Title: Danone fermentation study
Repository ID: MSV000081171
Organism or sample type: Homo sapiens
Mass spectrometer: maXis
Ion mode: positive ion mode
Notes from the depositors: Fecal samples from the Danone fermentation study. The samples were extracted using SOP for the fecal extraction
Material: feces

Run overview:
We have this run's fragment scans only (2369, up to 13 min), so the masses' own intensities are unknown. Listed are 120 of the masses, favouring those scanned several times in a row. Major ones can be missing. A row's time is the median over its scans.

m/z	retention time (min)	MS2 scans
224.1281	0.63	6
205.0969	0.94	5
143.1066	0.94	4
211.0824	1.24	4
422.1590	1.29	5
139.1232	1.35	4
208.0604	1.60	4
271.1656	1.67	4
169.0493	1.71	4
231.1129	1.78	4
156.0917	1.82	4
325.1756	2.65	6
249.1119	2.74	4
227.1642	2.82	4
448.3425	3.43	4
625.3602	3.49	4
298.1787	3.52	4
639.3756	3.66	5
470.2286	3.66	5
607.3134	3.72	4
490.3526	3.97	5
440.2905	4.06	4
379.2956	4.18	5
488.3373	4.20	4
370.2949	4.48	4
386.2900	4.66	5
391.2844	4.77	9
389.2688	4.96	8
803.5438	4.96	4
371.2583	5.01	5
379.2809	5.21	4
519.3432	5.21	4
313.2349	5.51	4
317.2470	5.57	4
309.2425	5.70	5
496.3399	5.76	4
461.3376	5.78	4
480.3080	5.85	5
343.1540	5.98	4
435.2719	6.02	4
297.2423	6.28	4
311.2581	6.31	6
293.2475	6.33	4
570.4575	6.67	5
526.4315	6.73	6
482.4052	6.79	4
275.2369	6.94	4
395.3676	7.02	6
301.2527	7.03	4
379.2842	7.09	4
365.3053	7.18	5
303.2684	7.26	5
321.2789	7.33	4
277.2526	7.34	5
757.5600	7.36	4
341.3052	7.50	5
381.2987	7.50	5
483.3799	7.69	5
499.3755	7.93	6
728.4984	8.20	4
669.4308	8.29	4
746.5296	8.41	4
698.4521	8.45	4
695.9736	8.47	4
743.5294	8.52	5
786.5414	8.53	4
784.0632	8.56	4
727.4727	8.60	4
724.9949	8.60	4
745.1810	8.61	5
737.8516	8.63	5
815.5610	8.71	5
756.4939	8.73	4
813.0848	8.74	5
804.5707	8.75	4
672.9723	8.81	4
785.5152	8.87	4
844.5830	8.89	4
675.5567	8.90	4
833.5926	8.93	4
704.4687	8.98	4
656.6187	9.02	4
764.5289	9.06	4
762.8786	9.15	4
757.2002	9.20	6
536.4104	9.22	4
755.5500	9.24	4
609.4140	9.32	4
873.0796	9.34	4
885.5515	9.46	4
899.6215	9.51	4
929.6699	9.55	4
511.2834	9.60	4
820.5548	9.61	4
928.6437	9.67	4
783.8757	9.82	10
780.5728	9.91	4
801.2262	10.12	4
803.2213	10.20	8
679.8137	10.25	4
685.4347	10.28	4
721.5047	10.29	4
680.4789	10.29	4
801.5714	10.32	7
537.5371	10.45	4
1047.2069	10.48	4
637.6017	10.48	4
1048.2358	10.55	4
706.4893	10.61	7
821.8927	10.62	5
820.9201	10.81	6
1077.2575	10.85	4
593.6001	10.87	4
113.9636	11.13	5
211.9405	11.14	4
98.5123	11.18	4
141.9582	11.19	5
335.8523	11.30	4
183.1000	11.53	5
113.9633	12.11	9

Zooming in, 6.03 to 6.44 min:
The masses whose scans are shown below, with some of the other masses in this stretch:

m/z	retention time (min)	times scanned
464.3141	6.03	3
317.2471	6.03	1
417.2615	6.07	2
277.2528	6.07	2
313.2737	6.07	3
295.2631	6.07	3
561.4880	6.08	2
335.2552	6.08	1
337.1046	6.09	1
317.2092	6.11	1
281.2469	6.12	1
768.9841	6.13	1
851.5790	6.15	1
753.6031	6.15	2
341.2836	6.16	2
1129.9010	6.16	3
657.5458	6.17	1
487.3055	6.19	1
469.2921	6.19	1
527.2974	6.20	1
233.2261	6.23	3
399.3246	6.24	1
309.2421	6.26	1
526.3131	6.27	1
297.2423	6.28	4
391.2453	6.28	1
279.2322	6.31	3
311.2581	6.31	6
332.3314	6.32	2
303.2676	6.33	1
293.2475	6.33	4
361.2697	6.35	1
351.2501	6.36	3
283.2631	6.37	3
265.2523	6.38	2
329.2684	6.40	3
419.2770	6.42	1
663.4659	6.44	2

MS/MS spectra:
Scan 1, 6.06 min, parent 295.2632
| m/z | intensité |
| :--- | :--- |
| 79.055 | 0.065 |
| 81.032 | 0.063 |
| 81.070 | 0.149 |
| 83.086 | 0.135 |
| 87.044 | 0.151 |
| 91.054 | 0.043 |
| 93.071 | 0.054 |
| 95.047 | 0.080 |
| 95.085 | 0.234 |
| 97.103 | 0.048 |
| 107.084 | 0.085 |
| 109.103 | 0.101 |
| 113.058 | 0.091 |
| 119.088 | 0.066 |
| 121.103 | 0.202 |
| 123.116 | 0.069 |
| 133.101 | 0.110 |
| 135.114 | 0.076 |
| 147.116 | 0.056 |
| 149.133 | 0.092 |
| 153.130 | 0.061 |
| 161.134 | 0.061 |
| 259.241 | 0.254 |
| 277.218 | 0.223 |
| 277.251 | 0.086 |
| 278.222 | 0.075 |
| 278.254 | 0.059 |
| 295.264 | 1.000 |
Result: Ion formula C19H35O2+; adduct and structure open. This scan alone may not settle the call.

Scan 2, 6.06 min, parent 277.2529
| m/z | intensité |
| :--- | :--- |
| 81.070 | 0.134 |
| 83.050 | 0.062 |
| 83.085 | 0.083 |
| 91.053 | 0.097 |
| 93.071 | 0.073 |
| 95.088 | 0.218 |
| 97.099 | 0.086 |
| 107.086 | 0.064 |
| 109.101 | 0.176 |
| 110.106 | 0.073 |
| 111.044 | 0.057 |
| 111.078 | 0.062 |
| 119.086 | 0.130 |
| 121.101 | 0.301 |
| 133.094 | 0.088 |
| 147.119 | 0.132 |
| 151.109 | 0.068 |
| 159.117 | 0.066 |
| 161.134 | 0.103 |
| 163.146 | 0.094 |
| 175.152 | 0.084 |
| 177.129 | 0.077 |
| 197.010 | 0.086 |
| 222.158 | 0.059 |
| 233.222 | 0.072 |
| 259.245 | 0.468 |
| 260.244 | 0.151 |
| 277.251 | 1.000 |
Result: Low-mass fragments fit 121.101 C9H13+, 109.101 C8H13+, 107.086 C8H11+, 83.085 C6H11+, 81.070 C6H9+.

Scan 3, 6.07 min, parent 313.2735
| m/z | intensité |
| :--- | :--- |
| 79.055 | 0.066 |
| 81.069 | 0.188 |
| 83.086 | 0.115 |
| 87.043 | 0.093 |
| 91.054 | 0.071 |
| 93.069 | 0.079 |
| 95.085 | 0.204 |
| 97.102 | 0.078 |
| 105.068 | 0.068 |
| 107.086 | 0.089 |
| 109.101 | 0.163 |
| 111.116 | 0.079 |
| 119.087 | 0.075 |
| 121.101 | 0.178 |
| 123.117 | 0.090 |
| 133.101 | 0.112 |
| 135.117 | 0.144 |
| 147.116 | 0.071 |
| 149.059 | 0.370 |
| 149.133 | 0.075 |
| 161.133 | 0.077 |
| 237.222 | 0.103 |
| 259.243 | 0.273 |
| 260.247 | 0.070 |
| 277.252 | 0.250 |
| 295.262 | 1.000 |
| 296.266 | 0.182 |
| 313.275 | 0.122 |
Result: Ion formula C19H37O3+; adduct and structure open.
Peak assignments:
  79.055 C6H7+
  81.069 C6H9+
  83.086 C6H11+
  91.054 C7H7+
  93.069 C7H9+
  95.085 C7H11+
  97.102 C7H13+
  107.086 C8H11+
  109.101 C8H13+
  111.116 C8H15+
  121.101 C9H13+
  123.117 C9H15+
  133.101 C10H13+
  135.117 C10H15+
  147.116 C11H15+
  161.133 C12H17+
  237.222 C16H29O+ (C3H8O2 lost)
  259.243 C19H31+ (3 H2O lost)
  277.252 C19H33O+ (2 H2O lost)
  295.262 C19H35O2+ (H2O lost)
  313.275 precursor

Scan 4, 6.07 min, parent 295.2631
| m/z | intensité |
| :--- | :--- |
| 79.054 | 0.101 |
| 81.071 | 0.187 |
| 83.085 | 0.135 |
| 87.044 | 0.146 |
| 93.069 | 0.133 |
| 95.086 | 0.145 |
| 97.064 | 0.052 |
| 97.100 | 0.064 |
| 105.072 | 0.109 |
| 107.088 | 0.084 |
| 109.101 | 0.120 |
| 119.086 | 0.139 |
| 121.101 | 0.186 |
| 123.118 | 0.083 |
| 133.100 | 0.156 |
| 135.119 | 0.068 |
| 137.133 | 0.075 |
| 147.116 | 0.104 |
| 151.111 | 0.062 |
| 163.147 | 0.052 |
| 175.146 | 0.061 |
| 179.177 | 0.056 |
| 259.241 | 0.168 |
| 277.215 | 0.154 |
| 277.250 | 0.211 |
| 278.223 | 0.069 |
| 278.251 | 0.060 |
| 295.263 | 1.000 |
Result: Ion formula C19H35O2+; adduct and structure open.

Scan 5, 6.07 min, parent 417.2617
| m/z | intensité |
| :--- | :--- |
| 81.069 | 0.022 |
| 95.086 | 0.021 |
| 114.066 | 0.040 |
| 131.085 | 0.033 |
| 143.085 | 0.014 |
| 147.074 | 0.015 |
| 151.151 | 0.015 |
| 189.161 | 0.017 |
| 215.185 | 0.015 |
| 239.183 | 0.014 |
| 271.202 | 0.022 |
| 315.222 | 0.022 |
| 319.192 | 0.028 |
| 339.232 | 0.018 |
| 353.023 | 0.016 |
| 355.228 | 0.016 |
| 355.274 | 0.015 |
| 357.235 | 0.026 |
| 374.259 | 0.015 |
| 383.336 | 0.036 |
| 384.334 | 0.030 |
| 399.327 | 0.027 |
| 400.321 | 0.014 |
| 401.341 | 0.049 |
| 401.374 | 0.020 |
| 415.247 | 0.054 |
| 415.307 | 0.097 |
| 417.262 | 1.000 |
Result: Best ion formula, uncertain: C23H38NaO5+. This scan alone may not settle the call.

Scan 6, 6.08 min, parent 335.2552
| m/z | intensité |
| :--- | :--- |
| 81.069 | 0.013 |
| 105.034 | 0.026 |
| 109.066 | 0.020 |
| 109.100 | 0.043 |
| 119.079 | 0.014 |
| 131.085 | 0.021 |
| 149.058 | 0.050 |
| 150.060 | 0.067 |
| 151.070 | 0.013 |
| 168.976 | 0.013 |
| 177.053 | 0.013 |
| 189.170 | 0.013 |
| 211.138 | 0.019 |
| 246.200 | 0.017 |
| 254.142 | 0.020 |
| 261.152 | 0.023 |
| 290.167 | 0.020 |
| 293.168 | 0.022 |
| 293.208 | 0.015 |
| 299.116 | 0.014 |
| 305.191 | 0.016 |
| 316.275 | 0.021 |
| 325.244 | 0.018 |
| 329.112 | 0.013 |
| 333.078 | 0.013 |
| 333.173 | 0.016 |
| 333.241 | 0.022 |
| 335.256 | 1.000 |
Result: Ion formula C19H36NaO3+; adduct and structure open. Another ion of the same compound would help confirm this.

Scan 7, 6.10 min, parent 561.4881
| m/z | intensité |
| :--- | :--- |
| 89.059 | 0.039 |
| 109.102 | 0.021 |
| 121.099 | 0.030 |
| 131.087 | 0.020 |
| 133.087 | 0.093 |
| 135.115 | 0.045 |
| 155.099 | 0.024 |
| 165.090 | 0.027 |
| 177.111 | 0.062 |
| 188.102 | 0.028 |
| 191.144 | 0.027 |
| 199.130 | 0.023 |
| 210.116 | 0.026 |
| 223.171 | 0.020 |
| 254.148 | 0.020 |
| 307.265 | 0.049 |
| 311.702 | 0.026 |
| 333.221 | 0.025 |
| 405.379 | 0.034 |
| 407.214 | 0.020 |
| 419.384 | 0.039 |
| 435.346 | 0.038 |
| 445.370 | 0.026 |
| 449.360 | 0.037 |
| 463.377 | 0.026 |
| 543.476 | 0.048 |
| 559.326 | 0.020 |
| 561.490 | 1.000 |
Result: Best ion formula, uncertain: C36H65O4+. This scan alone may not settle the call.

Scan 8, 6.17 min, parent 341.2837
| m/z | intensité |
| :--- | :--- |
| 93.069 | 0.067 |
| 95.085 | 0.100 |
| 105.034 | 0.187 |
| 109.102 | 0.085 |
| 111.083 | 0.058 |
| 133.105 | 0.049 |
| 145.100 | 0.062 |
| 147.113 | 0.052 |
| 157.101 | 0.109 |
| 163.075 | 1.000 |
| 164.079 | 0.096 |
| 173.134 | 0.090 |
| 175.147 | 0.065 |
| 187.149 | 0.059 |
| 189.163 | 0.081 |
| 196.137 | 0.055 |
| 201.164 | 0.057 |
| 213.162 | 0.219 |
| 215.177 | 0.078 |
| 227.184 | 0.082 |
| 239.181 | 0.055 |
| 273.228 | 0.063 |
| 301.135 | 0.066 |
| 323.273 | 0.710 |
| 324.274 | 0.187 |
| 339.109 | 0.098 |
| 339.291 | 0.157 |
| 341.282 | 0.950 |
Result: Best ion formula, uncertain: C24H37O+.

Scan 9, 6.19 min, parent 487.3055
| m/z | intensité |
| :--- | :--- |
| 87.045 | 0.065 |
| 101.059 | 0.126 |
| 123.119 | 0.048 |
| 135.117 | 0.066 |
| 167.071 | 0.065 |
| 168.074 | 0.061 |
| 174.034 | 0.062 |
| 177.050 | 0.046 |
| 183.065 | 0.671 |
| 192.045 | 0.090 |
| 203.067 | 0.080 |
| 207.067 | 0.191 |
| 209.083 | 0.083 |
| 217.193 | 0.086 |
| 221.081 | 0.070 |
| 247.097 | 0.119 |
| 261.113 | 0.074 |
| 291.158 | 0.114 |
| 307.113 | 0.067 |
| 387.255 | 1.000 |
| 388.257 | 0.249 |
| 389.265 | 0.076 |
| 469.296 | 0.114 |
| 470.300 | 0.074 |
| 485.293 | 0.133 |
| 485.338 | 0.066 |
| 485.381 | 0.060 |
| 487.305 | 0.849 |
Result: Precursor loses H2O to 469.296. Low-mass fragments fit 167.071 C9H11O3+, 135.117 C10H15+.

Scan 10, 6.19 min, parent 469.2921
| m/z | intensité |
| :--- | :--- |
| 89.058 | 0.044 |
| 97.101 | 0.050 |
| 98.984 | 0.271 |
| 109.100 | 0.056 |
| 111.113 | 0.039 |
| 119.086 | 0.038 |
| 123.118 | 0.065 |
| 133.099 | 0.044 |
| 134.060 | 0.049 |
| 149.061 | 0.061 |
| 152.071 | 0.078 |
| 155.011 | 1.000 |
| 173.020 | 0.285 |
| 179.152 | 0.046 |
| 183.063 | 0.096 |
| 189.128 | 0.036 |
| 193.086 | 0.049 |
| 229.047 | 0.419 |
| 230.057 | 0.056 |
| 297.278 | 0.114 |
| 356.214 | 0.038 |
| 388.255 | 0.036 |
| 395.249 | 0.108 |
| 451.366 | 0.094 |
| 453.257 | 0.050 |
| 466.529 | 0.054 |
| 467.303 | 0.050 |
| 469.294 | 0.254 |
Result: Likely the lipid LPG O-16:1 (C22H45O8P, [M+H]+).
Peak assignments:
  97.101 C7H13+
  98.984 H4O4P+
  109.100 C8H13+
  123.118 C9H15+
  155.011 C3H8O5P+
  173.020 C3H10O6P+
  193.086 C11H13O3+
  229.047 C6H14O7P+
  297.278 C19H37O2+
  469.294 precursor

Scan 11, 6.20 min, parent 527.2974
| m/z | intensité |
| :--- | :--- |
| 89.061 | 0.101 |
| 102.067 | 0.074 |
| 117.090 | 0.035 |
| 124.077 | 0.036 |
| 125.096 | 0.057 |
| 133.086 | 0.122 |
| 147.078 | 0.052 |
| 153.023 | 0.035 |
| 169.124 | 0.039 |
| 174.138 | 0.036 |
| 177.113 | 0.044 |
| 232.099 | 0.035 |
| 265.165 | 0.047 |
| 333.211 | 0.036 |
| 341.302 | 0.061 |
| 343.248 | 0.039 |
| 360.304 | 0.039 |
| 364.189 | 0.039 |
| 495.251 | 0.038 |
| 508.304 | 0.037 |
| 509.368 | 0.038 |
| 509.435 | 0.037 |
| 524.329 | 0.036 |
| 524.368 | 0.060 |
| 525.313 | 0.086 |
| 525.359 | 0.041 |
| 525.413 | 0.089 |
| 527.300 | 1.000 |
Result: Best ion formula, uncertain: C29H44NaO7+.

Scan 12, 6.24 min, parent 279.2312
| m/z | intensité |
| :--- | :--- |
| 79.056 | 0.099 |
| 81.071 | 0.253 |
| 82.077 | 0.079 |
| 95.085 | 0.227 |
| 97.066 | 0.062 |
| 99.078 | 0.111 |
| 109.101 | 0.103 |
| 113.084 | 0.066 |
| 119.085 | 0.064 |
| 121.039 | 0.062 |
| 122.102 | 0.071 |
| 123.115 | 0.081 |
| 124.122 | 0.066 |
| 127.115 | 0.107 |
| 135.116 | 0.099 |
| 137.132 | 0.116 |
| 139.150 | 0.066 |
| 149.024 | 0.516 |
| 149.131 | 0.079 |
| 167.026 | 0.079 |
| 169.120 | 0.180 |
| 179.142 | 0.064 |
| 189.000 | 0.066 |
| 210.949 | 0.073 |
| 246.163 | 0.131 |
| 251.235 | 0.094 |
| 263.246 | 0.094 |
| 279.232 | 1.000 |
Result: Ion formula C18H31O2+; adduct and structure open.

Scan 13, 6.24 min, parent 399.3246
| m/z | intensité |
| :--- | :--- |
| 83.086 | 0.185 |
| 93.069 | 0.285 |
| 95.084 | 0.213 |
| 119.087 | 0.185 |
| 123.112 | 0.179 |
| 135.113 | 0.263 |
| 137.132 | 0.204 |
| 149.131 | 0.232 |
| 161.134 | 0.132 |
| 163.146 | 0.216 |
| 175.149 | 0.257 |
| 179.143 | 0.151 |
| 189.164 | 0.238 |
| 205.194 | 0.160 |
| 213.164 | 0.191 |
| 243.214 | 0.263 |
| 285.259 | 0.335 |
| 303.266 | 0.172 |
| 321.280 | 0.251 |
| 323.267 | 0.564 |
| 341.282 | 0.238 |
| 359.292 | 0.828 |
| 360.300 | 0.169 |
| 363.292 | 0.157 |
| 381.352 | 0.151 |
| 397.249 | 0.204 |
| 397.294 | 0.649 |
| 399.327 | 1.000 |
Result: Best ion formula, uncertain: C27H43O2+. This scan alone may not settle the call.

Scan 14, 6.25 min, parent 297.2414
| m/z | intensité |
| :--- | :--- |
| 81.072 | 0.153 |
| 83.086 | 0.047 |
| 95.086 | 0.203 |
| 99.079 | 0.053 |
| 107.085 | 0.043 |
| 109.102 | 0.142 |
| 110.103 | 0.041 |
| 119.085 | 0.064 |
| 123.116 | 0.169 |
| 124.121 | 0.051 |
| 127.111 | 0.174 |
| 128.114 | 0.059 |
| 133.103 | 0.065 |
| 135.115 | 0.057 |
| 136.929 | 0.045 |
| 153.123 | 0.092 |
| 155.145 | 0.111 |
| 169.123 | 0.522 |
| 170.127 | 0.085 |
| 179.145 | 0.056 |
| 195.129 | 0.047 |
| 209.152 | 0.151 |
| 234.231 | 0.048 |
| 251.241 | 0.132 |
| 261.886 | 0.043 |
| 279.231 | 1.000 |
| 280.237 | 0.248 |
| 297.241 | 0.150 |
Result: Ion C18H33O3+, likely [M+H]+ of C18H32O3; structure open. This scan alone may not settle the call.
Peak assignments:
  83.086 C6H11+
  95.086 C7H11+
  99.079 C6H11O+
  107.085 C8H11+
  109.102 C8H13+
  119.085 C9H11+
  123.116 C9H15+
  127.111 C8H15O+
  169.123 C10H17O2+
  279.231 C18H31O2+ (H2O lost)
  297.241 precursor

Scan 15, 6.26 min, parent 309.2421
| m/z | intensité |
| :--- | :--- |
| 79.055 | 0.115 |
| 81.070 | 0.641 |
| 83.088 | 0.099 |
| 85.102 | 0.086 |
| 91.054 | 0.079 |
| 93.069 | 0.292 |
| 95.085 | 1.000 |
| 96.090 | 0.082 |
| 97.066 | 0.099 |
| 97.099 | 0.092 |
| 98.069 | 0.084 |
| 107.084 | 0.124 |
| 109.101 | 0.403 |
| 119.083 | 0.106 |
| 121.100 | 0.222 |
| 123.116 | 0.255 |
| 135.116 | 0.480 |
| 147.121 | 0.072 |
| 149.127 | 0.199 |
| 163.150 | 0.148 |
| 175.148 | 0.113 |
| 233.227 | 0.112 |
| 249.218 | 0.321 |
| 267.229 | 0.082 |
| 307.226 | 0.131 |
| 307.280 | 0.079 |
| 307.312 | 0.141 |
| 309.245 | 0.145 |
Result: Ion formula C19H33O3+; adduct and structure open. This scan alone may not settle the call.
Peak assignments:
  79.055 C6H7+
  81.070 C6H9+
  85.102 C6H13+
  91.054 C7H7+
  95.085 C7H11+
  97.066 C6H9O+
  109.101 C8H13+
  123.116 C9H15+
  135.116 C10H15+
  175.148 C13H19+
  233.227 C17H29+ (C2H4O3 lost)
  309.245 precursor

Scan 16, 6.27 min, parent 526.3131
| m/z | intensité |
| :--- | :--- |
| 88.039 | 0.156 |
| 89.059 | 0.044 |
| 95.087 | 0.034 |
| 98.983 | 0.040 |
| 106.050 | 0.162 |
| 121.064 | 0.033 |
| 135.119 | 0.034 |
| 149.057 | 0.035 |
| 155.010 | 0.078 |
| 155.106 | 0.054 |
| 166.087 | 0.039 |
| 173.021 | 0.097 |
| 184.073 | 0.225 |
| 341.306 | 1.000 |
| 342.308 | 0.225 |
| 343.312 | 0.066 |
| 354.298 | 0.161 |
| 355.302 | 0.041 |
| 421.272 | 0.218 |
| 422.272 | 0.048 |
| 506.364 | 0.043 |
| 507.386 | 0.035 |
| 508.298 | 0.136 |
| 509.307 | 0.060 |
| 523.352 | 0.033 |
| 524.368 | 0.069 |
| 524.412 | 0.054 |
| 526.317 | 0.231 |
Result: Likely the lipid LPS 18:0 (C24H48NO9P, [M+H]+).
Peak assignments:
  88.039 C3H6NO2+
  89.059 C4H9O2+
  106.050 C3H8NO3+
  155.010 C3H8O5P+
  155.106 C9H15O2+
  173.021 C3H10O6P+
  184.073 C5H15NO4P+
  341.306 C21H41O3+
  421.272 C21H42O6P+
  526.317 precursor

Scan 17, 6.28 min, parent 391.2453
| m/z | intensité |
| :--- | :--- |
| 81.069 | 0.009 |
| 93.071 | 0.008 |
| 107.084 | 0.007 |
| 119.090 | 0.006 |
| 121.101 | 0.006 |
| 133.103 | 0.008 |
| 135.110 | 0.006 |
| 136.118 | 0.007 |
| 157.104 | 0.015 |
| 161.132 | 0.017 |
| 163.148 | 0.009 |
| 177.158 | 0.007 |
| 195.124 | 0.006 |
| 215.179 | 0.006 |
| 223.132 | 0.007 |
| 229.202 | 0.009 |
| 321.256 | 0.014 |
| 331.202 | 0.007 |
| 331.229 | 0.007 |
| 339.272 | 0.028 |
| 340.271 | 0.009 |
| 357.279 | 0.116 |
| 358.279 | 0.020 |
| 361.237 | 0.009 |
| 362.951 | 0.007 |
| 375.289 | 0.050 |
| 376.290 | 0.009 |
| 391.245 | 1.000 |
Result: Low-mass fragments fit 163.148 C12H19+, 121.101 C9H13+, 81.069 C6H9+.

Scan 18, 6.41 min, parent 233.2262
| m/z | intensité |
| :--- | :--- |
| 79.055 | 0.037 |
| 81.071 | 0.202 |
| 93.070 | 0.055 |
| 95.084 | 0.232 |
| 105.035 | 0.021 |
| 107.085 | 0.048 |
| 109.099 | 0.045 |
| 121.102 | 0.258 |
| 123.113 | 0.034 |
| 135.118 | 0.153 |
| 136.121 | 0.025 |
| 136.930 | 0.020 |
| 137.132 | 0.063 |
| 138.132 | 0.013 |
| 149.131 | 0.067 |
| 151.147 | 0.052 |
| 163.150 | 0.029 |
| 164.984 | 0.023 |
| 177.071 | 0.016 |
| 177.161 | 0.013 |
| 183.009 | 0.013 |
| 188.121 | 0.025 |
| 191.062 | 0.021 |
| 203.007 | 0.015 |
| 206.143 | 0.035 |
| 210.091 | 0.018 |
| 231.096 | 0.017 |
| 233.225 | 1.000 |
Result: Best ion formula, uncertain: C17H29+. This scan alone may not settle the call.

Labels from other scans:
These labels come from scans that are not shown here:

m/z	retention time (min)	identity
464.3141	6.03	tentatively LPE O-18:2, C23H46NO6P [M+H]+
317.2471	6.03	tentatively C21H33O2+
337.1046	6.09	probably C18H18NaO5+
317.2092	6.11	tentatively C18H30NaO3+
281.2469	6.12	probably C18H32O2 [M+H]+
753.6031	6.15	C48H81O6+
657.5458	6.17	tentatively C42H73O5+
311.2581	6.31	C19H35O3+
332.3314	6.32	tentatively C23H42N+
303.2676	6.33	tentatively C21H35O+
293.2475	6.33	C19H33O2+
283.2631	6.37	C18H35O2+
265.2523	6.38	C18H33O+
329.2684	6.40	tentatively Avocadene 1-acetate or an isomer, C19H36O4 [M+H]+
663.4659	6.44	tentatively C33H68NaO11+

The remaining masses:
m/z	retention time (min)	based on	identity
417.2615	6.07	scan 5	tentatively C23H38NaO5+
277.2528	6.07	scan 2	not assigned
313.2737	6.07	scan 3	C19H37O3+
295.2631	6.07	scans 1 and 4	probably C19H35O2+
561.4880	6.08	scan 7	tentatively C36H65O4+
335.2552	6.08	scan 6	probably C19H36NaO3+
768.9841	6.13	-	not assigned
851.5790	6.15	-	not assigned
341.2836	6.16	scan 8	tentatively C24H37O+
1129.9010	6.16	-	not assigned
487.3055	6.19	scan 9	not assigned
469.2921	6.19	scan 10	likely LPG O-16:1, C22H45O8P [M+H]+
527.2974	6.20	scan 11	tentatively C29H44NaO7+
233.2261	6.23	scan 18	tentatively C17H29+
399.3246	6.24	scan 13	tentatively C27H43O2+
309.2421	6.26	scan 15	probably C19H33O3+
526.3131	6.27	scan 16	likely LPS 18:0, C24H48NO9P [M+H]+
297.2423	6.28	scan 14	probably C18H32O3 [M+H]+
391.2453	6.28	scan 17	not assigned
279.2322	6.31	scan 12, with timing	probably [M+H-H2O]+ of the molecule that gives 297.2423 (C18H32O3)
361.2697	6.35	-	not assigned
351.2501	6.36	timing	probably [M+Na]+ of the molecule that gives 329.2684 (tentatively Avocadene 1-acetate or an isomer)
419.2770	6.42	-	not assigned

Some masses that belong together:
- At 6.28 min, 2 masses probably come from one molecule, C18H32O3: 297.2423 [M+H]+ and 279.2322 [M+H-H2O]+.
- At 6.40 min, 2 masses probably come from one molecule, tentatively Avocadene 1-acetate or an isomer (C19H36O4): 329.2684 [M+H]+ and 351.2501 [M+Na]+.